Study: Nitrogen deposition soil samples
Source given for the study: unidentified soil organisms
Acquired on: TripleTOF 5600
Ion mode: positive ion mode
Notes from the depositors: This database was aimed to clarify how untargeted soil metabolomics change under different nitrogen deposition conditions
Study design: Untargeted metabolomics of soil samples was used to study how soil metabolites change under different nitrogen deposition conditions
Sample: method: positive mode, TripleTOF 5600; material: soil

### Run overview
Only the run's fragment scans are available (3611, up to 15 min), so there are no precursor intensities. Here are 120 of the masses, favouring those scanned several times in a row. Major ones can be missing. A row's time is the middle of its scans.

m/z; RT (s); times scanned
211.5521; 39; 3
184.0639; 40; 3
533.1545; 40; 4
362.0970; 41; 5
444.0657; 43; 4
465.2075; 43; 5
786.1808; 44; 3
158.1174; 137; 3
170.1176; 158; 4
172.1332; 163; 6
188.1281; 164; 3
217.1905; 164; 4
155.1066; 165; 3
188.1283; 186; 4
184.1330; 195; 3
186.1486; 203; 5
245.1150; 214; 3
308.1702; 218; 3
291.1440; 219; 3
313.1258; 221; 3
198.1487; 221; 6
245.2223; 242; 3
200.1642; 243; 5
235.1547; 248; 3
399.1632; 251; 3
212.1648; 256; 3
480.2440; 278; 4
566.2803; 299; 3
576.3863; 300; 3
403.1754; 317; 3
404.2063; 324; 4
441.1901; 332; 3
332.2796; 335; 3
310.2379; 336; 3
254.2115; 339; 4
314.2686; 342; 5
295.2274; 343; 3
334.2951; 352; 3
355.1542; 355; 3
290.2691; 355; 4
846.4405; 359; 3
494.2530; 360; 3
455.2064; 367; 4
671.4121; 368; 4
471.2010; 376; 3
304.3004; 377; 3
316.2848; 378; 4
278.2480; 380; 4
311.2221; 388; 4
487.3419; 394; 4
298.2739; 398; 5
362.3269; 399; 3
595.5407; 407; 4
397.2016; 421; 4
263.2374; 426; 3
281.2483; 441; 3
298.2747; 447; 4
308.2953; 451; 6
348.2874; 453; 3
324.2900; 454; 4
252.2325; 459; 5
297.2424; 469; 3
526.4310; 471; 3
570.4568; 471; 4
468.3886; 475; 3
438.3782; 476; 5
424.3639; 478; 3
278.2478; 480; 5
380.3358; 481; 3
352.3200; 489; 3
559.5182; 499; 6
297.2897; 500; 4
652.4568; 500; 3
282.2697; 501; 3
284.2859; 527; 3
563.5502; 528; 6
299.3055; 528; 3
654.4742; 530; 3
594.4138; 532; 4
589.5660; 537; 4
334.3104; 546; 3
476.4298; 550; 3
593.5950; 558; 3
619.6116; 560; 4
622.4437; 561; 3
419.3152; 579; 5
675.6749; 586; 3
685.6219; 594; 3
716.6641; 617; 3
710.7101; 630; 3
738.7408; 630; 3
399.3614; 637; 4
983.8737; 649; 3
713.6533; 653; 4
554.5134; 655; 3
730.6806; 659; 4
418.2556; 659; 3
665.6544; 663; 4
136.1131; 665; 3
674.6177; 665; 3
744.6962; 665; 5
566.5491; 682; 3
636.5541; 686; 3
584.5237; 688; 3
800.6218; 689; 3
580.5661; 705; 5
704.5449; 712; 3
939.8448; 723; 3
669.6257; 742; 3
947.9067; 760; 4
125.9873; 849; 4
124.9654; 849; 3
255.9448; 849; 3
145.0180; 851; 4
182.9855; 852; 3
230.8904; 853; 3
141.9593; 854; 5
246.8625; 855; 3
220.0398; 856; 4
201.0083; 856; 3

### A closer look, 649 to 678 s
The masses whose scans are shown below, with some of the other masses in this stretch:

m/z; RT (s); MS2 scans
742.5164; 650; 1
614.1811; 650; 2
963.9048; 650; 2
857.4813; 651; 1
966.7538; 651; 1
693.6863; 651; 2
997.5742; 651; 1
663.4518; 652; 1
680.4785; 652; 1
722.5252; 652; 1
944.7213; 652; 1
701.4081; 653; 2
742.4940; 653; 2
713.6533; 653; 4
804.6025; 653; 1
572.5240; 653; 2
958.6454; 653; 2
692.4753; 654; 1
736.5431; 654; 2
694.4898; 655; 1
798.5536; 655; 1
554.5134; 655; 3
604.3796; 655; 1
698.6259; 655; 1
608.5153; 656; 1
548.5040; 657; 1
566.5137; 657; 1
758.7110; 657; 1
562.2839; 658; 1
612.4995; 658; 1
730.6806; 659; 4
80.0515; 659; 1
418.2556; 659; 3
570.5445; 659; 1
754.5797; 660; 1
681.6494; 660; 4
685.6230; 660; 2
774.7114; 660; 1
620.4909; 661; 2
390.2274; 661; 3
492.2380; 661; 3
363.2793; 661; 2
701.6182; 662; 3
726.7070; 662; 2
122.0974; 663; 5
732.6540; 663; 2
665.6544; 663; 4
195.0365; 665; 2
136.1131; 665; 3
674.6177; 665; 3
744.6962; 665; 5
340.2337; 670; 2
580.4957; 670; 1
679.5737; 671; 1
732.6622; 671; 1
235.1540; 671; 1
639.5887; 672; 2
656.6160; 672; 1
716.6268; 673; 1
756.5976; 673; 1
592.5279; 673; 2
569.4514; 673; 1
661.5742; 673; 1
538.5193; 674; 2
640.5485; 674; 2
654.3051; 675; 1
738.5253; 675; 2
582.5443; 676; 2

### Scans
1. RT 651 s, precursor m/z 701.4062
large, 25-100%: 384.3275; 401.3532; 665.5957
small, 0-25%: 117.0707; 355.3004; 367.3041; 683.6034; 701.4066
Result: Tentative composition C42H63KO4P+. Another ion of the same compound would help confirm this.

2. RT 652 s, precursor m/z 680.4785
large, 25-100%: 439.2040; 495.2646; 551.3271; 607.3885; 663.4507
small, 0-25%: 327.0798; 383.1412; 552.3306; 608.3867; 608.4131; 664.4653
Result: Likely Tris(2,4-di-tert-butylphenyl)phosphate, CC(C)(C)c1ccc(OP(=O)(Oc2ccc(C(C)(C)C)cc2C(C)(C)C)Oc2ccc(C(C)(C)C)cc2C(C)(C)C)c(C(C)(C)C)c1 (C42H63O4P, [M+NH4]+). (p = 0.72).
Ranked candidates for C42H63O4P [M+NH4]+:
- Tris(2,4-di-tert-butylphenyl)phosphate, CC(C)(C)c1ccc(OP(=O)(Oc2ccc(C(C)(C)C)cc2C(C)(C)C)Oc2ccc(C(C)(C)C)cc2C(C)(C)C)c(C(C)(C)C)c1 (72%)
- tris(3,5-ditert-butylphenyl) phosphate, CC(C)(C)c1cc(OP(=O)(Oc2cc(C(C)(C)C)cc(C(C)(C)C)c2)Oc2cc(C(C)(C)C)cc(C(C)(C)C)c2)cc(C(C)(C)C)c1 (4%)
- none of these (24%)
Peaks:
- 383.1412 = C22H24O4P+
- 439.2040 = C26H32O4P+
- 495.2646 = C30H40O4P+
- 551.3271 = C34H48O4P+
- 607.3885 = C38H56O4P+ (C4H11N lost)
- 608.3867 = C37H55NO4P+ (C5H12 lost)
- 663.4507 = C42H64O4P+ (NH3 lost)

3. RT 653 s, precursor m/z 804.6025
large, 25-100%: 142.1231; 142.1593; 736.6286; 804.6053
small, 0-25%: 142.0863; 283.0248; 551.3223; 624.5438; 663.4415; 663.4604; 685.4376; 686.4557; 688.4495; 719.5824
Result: Precursor loses C6H12O6 to 624.5438. By mass alone: 142.1593 C9H20N+.

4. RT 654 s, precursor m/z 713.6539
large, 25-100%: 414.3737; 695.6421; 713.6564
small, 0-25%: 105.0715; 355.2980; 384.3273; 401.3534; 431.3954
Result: Tentative composition C46H85N2O3+. (p = 0.65).
Peaks:
- 105.0715 = C8H9+
- 384.3273 = C26H42NO+
- 401.3534 = C26H45N2O+
- 414.3737 = C28H48NO+
- 695.6421 = C46H83N2O2+ (H2O lost)
- 713.6564 = C46H85N2O3+ (precursor)

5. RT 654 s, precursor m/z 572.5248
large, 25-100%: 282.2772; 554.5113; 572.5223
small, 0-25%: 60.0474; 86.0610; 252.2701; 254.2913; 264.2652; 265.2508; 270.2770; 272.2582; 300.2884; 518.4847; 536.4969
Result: A weak lead: Cer 34:0;O4, C34H69NO5, [M+H]+. (p = 0.56).
Peaks:
- 252.2701 = C17H34N+
- 265.2508 = C18H33O+
- 272.2582 = C16H34NO2+
- 282.2772 = C18H36NO+
- 300.2884 = C18H38NO2+
- 554.5113 = C34H68NO4+ (H2O lost)
- 572.5223 = C34H70NO5+ (precursor)

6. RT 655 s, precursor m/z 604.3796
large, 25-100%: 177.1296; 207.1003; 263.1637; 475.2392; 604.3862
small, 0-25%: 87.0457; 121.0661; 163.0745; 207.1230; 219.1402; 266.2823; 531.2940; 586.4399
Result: [M+NH4]+ of C34H50O8; best candidate, uncertain: Cc1cc(CCC(=O)OCCOCCOCCOC(=O)CCc2cc(C)c(O)c(C(C)(C)C)c2)cc(C(C)(C)C)c1O. (p = 0.55). Class: Benzene and substituted derivatives.
Ranked candidates for C34H50O8 [M+NH4]+:
- Cc1cc(CCC(=O)OCCOCCOCCOC(=O)CCc2cc(C)c(O)c(C(C)(C)C)c2)cc(C(C)(C)C)c1O (55%)
- Cc1cc(O)c(C(C)(C)C)cc1CCC(=O)OCCOCCOCCOC(=O)CCc1cc(C(C)(C)C)c(O)cc1C (5%)
- none of these (40%)
Peaks:
- 87.0457 = C4H7O2+
- 163.0745 = C10H11O2+
- 177.1296 = C12H17O+
- 207.1003 = C12H15O3+
- 207.1230 = C9H19O5+
- 219.1402 = C14H19O2+
- 263.1637 = C16H23O3+
- 266.2823 = C18H36N+
- 531.2940 = C30H43O8+ (C4H11N lost)
- 604.3862 = C34H54NO8+ (precursor)

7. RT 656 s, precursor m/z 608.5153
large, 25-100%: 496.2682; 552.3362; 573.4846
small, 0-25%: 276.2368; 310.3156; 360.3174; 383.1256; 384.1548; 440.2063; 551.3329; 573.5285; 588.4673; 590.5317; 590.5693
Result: Tentative composition C39H66N3O2+. Another ion of the same compound would help confirm this.

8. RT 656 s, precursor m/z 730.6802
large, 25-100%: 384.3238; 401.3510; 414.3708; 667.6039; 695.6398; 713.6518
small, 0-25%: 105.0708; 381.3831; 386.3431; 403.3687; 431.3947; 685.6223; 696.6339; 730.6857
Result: Precursor loses NH3 to 713.6518, H2O + NH3 to 695.6398, C2H7N to 685.6223.

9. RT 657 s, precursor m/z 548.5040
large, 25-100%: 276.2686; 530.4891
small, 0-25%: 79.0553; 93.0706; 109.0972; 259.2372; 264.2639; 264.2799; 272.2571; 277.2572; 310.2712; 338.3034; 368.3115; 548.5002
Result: Ion formula C35H66NO3+; adduct and structure open. (p = 1.00).
Peaks:
- 79.0553 = C6H7+
- 93.0706 = C7H9+
- 272.2571 = C16H34NO2+
- 276.2686 = C19H34N+
- 338.3034 = C21H40NO2+
- 530.4891 = C35H64NO2+ (H2O lost)
- 548.5002 = C35H66NO3+ (precursor)

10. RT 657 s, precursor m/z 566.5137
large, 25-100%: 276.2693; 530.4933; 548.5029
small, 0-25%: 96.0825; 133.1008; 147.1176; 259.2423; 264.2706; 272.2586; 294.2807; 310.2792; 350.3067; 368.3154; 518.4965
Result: Ion C35H68NO4+, likely [M+H]+ of C35H67NO4; structure open. (p = 0.99). Class: Sphingolipids.
Peaks:
- 96.0825 = C6H10N+
- 133.1008 = C10H13+
- 259.2423 = C19H31+
- 264.2706 = C18H34N+
- 272.2586 = C16H34NO2+
- 276.2693 = C19H34N+
- 294.2807 = C19H36NO+
- 350.3067 = C22H40NO2+
- 368.3154 = C22H42NO3+
- 518.4965 = C34H64NO2+ (CH4O2 lost)
- 530.4933 = C35H64NO2+ (2 H2O lost)
- 548.5029 = C35H66NO3+ (H2O lost)

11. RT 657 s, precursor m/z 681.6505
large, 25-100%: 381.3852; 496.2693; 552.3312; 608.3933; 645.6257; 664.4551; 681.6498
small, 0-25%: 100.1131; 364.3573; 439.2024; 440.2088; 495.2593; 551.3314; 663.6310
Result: Ion formula C42H85N2O4+; adduct and structure open. A better scan would help confirm this.

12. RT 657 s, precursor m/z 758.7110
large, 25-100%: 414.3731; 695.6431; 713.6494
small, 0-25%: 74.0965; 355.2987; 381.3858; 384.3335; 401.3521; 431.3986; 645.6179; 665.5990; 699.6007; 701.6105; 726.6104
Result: Precursor loses C2H7N to 713.6494. By mass alone: 74.0965 C4H12N+.

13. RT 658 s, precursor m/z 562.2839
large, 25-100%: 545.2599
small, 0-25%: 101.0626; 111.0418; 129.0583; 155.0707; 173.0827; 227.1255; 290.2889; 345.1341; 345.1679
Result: Tentative composition C26H44NO12+. (p = 0.69).
Peaks:
- 155.0707 = C8H11O3+
- 173.0827 = C8H13O4+
- 545.2599 = C26H41O12+ (NH3 lost)

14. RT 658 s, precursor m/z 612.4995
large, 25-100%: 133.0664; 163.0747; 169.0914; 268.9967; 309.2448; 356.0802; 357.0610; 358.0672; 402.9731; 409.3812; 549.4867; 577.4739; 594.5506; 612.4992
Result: Tentative composition C39H66NO4+. The call may need more than this one scan.

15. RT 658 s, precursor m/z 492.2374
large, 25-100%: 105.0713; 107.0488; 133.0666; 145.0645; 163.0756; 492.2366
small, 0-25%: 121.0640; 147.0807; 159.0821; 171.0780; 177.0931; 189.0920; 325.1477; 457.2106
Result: Ion C29H34NO6+, likely [M+NH4]+ of C29H30O6; structure open. (p = 0.95).
Ranked candidates for C29H30O6 [M+NH4]+:
- c1ccc(OCC2CO2)c(Cc2cccc(Cc3ccccc3OCC3CO3)c2OCC2CO2)c1 (9%)
- CC(c1ccc(OCC2CO2)cc1)(c1ccc(OCC2CO2)cc1)c1ccc(OCC2CO2)cc1 (6%)
- c1cc(OCC2CO2)ccc1Cc1ccc(Cc2ccc(OCC3CO3)cc2)c(OCC2CO2)c1 (4%)
- none of these (81%)
Peaks:
- 105.0713 = C8H9+
- 107.0488 = C7H7O+
- 121.0640 = C8H9O+
- 133.0666 = C9H9O+
- 145.0645 = C10H9O+
- 147.0807 = C10H11O+
- 159.0821 = C11H11O+
- 163.0756 = C10H11O2+
- 177.0931 = C11H13O2+
- 189.0920 = C12H13O2+
- 492.2366 = C29H34NO6+ (precursor)

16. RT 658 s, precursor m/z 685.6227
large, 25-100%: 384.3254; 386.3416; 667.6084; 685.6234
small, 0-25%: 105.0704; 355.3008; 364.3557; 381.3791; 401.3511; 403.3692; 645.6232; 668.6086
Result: Ion C44H81N2O3+, likely [M+H]+ of C44H80N2O3; structure open. (p = 0.88). Class: Fatty Acyls.
Ranked candidates for C44H80N2O3 [M+H]+:
- CCCCCCCCCCCCCCCCCC(=O)NCc1cccc(CNC(=O)CCCCCCCCCCC(O)CCCCCC)c1 (23%)
- CCCCCCCCCCCCCCCCCC(=O)NCc1cccc(CNC(=O)CCCCCCCCCCCCCCCCCO)c1 (in silico) (3%)
- none of these (74%)
Peaks:
- 105.0704 = C8H9+
- 355.3008 = C25H39O+
- 384.3254 = C26H42NO+
- 386.3416 = C26H44NO+
- 401.3511 = C26H45N2O+
- 403.3692 = C26H47N2O+
- 645.6232 = C43H81O3+ (CN2 lost)
- 667.6084 = C44H79N2O2+ (H2O lost)
- 685.6234 = C44H81N2O3+ (precursor)

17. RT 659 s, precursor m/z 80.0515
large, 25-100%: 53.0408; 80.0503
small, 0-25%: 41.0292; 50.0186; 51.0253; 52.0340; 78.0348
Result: Ion formula C5H6N+; adduct and structure open.

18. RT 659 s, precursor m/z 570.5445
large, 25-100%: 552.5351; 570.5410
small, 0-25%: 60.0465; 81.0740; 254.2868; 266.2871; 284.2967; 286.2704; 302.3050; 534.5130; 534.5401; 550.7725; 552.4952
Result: [M+H]+ of Cer 35:0;O3, C35H71NO4. (p = 0.91).
Peaks:
- 266.2871 = C18H36N+
- 284.2967 = C18H38NO+
- 552.5351 = C35H70NO3+ (H2O lost)
- 570.5410 = C35H72NO4+ (precursor)

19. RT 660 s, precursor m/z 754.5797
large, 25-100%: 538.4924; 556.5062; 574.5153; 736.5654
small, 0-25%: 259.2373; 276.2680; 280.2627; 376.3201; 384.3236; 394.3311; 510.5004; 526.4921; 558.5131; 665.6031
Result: Ion formula C43H80NO9+; adduct and structure open. A better scan would help confirm this. (p = 0.96).
Peaks:
- 276.2680 = C19H34N+
- 280.2627 = C18H34NO+
- 376.3201 = C24H42NO2+
- 394.3311 = C24H44NO3+
- 556.5062 = C37H66NO2+
- 574.5153 = C37H68NO3+

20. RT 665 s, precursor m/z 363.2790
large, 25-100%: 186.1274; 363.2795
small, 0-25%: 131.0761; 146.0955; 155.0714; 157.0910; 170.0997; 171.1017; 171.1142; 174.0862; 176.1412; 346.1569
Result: [M+H]+ of C25H34N2; best candidate, uncertain: Bis(2,6-diisopropylphenyl)carbodiimide, CC(C)c1cccc(C(C)C)c1N=C=Nc1c(C(C)C)cccc1C(C)C. A better scan would help confirm this. (p = 0.66).
Ranked candidates for C25H34N2 [M+H]+:
- Bis(2,6-diisopropylphenyl)carbodiimide, CC(C)c1cccc(C(C)C)c1N=C=Nc1c(C(C)C)cccc1C(C)C (66%)
- N,N'-bis[2,3-di(propan-2-yl)phenyl]methanediimine, CC(C)c1cccc(N=C=Nc2cccc(C(C)C)c2C(C)C)c1C(C)C (5%)
- N,N'-bis[2,4-di(propan-2-yl)phenyl]methanediimine, CC(C)c1ccc(N=C=Nc2ccc(C(C)C)cc2C(C)C)c(C(C)C)c1 (4%)
- none of these (25%)
Peaks:
- 146.0955 = C10H12N+
- 186.1274 = C13H16N+
- 363.2795 = C25H35N2+ (precursor)

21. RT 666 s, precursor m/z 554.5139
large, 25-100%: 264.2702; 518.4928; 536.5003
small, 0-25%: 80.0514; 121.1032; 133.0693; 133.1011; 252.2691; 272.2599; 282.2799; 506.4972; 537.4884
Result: Elutes with scan 5, and the two masses fit one molecule, C34H69NO5, as [M+H]+ there and [M+H-H2O]+ here. That would make the ion C34H68NO4+.
Peaks:
- 252.2691 = C17H34N+
- 264.2702 = C18H34N+
- 282.2799 = C18H36NO+
- 506.4972 = C33H64NO2+ (CH4O2 lost)
- 518.4928 = C34H64NO2+ (2 H2O lost)
- 536.5003 = C34H66NO3+ (H2O lost)

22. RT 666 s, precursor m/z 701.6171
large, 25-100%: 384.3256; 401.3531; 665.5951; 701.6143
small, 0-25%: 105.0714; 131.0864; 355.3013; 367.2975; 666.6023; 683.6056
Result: [M+H]+ of C44H80N2O4; a weak lead is CCCCCCC(O)CCCCCCCCCCC(=O)NCc1cccc(CNC(=O)CCCCCCCCCCC(O)CCCCCC)c1 or something close to it. (p = 0.55). Class: Fatty Acyls.
Peaks:
- 355.3013 = C25H39O+
- 384.3256 = C26H42NO+
- 401.3531 = C26H45N2O+
- 665.5951 = C44H77N2O2+ (2 H2O lost)
- 683.6056 = C44H79N2O3+ (H2O lost)
- 701.6143 = C44H81N2O4+ (precursor)

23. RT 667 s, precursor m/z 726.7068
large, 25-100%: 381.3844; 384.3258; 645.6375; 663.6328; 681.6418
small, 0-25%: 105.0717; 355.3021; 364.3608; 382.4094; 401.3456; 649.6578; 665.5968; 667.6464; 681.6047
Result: Tentative formulas, best first: C49H92NO2+, score 0.24.

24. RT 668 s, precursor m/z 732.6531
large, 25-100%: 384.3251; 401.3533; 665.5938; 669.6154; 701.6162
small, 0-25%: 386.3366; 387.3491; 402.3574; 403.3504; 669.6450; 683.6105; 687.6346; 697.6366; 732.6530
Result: Precursor loses CH5N to 701.6162, CH3NO to 687.6346.

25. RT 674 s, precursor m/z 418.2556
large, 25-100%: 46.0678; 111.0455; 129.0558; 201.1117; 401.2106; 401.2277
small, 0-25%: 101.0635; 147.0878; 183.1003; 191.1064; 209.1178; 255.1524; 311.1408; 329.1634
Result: Precursor loses NH3 to 401.2277. By mass alone: 111.0455 C6H7O2+.

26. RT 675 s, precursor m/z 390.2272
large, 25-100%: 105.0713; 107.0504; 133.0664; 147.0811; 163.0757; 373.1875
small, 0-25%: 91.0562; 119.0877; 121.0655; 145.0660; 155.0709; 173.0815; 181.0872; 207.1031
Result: Ion formula C22H32NO5+; adduct and structure open. (p = 0.99).
Peaks:
- 105.0713 = C8H9+
- 107.0504 = C7H7O+
- 121.0655 = C8H9O+
- 133.0664 = C9H9O+
- 145.0660 = C10H9O+
- 147.0811 = C10H11O+
- 155.0709 = C8H11O3+
- 163.0757 = C10H11O2+
- 173.0815 = C8H13O4+
- 181.0872 = C10H13O3+
- 207.1031 = C12H15O3+

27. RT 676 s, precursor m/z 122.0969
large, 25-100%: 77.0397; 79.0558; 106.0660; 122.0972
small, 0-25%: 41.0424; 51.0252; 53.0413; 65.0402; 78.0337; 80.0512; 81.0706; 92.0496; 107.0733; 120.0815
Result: Ion C8H12N+, likely [M+H]+ of C8H11N; structure open. (p = 0.99). Class: Pyridines and derivatives.
Ranked candidates for C8H11N [M+H]+:
- 2,4,6-Trimethylpyridine, Cc1cc(C)nc(C)c1 (28%)
- 2,3,6-trimethylpyridine, Cc1ccc(C)c(C)n1 (6%)
- 2,3,5-Trimethylpyridine, Cc1cnc(C)c(C)c1 (4%)
- none of these (62%)
Peaks:
- 65.0402 = C5H5+ (C3H7N lost)
- 77.0397 = C6H5+ (C2H7N lost)
- 78.0337 = C5H4N+ (C3H8 lost)
- 79.0558 = C6H7+ (C2H5N lost)
- 80.0512 = C5H6N+ (C3H6 lost)
- 81.0706 = C6H9+ (C2H3N lost)
- 92.0496 = C6H6N+ (C2H6 lost)
- 106.0660 = C7H8N+ (CH4 lost)
- 122.0972 = C8H12N+ (precursor)

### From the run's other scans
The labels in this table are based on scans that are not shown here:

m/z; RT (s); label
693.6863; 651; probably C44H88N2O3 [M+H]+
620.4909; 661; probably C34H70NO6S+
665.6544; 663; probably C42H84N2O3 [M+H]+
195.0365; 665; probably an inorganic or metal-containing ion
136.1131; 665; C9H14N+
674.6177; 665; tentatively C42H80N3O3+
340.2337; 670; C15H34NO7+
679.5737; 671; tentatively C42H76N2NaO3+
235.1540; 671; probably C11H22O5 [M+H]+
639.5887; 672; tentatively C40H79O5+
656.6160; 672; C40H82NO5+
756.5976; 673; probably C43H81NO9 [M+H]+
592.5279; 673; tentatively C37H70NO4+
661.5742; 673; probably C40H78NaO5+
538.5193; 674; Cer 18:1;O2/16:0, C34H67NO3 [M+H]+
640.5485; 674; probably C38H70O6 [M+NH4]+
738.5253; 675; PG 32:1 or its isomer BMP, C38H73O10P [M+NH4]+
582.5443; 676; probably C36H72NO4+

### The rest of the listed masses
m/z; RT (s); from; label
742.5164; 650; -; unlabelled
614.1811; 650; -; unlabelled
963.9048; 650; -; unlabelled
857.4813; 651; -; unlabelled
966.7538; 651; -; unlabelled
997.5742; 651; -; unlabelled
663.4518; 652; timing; probably [M+H]+ of the molecule that gives 680.4785 (likely Tris(2,4-di-tert-butylphenyl)phosphate), usually a lab contaminant
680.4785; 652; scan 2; likely Tris(2,4-di-tert-butylphenyl)phosphate, C42H63O4P [M+NH4]+, usually a lab contaminant
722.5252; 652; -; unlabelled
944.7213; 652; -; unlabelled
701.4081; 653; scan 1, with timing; probably [M+K]+ of the molecule that gives 680.4785 (likely Tris(2,4-di-tert-butylphenyl)phosphate), usually a lab contaminant
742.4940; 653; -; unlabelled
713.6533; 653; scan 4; tentatively C46H85N2O3+
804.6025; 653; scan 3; unlabelled
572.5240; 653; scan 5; tentatively Cer 34:0;O4, C34H69NO5 [M+H]+
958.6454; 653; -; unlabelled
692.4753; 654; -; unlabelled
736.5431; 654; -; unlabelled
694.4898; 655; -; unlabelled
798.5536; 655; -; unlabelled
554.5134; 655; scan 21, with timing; probably [M+H-H2O]+ of the molecule that gives 572.5240 (tentatively Cer 34:0;O4)
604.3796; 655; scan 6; tentatively Cc1cc(CCC(=O)OCCOCCOCCOC(=O)CCc2cc(C)c(O)c(C(C)(C)C)c2)cc(C(C)(C)C)c1O, C34H50O8 [M+NH4]+, usually a lab contaminant
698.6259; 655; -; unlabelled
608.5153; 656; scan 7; tentatively C39H66N3O2+
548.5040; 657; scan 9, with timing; probably [M+H-H2O]+ of the molecule that gives 566.5137 (C35H67NO4)
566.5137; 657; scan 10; probably C35H67NO4 [M+H]+
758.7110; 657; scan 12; unlabelled
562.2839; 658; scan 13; tentatively C26H44NO12+
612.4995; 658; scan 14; tentatively C39H66NO4+
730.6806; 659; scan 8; unlabelled
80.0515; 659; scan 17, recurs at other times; probably C5H6N+ (perhaps background, or a peak's tail)
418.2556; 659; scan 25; unlabelled
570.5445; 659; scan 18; Cer 35:0;O3, C35H71NO4 [M+H]+
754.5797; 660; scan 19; probably C43H80NO9+
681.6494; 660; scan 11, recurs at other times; probably C42H85N2O4+ (perhaps background, or a peak's tail)
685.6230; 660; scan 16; probably C44H80N2O3 [M+H]+
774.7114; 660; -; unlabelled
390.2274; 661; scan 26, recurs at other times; C22H32NO5+ (perhaps background, or a peak's tail)
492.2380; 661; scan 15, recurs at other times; probably C29H30O6 [M+NH4]+ (perhaps background, or a peak's tail)
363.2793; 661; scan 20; tentatively Bis(2,6-diisopropylphenyl)carbodiimide, C25H34N2 [M+H]+, usually a lab contaminant
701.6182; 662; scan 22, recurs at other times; tentatively CCCCCCC(O)CCCCCCCCCCC(=O)NCc1cccc(CNC(=O)CCCCCCCCCCC(O)CCCCCC)c1 or an isomer, C44H80N2O4 [M+H]+, usually a lab contaminant (perhaps background, or a peak's tail)
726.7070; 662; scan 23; unlabelled
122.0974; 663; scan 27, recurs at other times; probably C8H11N [M+H]+ (perhaps background, or a peak's tail)
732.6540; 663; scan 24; unlabelled
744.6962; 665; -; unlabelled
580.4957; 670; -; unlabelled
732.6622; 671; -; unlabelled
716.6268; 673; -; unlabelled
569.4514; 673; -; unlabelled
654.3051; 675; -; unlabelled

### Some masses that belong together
- At 652 s, 3 masses probably come from one molecule, likely Tris(2,4-di-tert-butylphenyl)phosphate (C42H63O4P), usually a lab contaminant: 680.4785 [M+NH4]+, 663.4518 [M+H]+ and 701.4081 [M+K]+.
- At 653 s, 2 masses probably come from one molecule, tentatively Cer 34:0;O4 (C34H69NO5): 572.5240 [M+H]+ and 554.5134 [M+H-H2O]+.
- At 657 s, 2 masses probably come from one molecule, C35H67NO4: 566.5137 [M+H]+ and 548.5040 [M+H-H2O]+.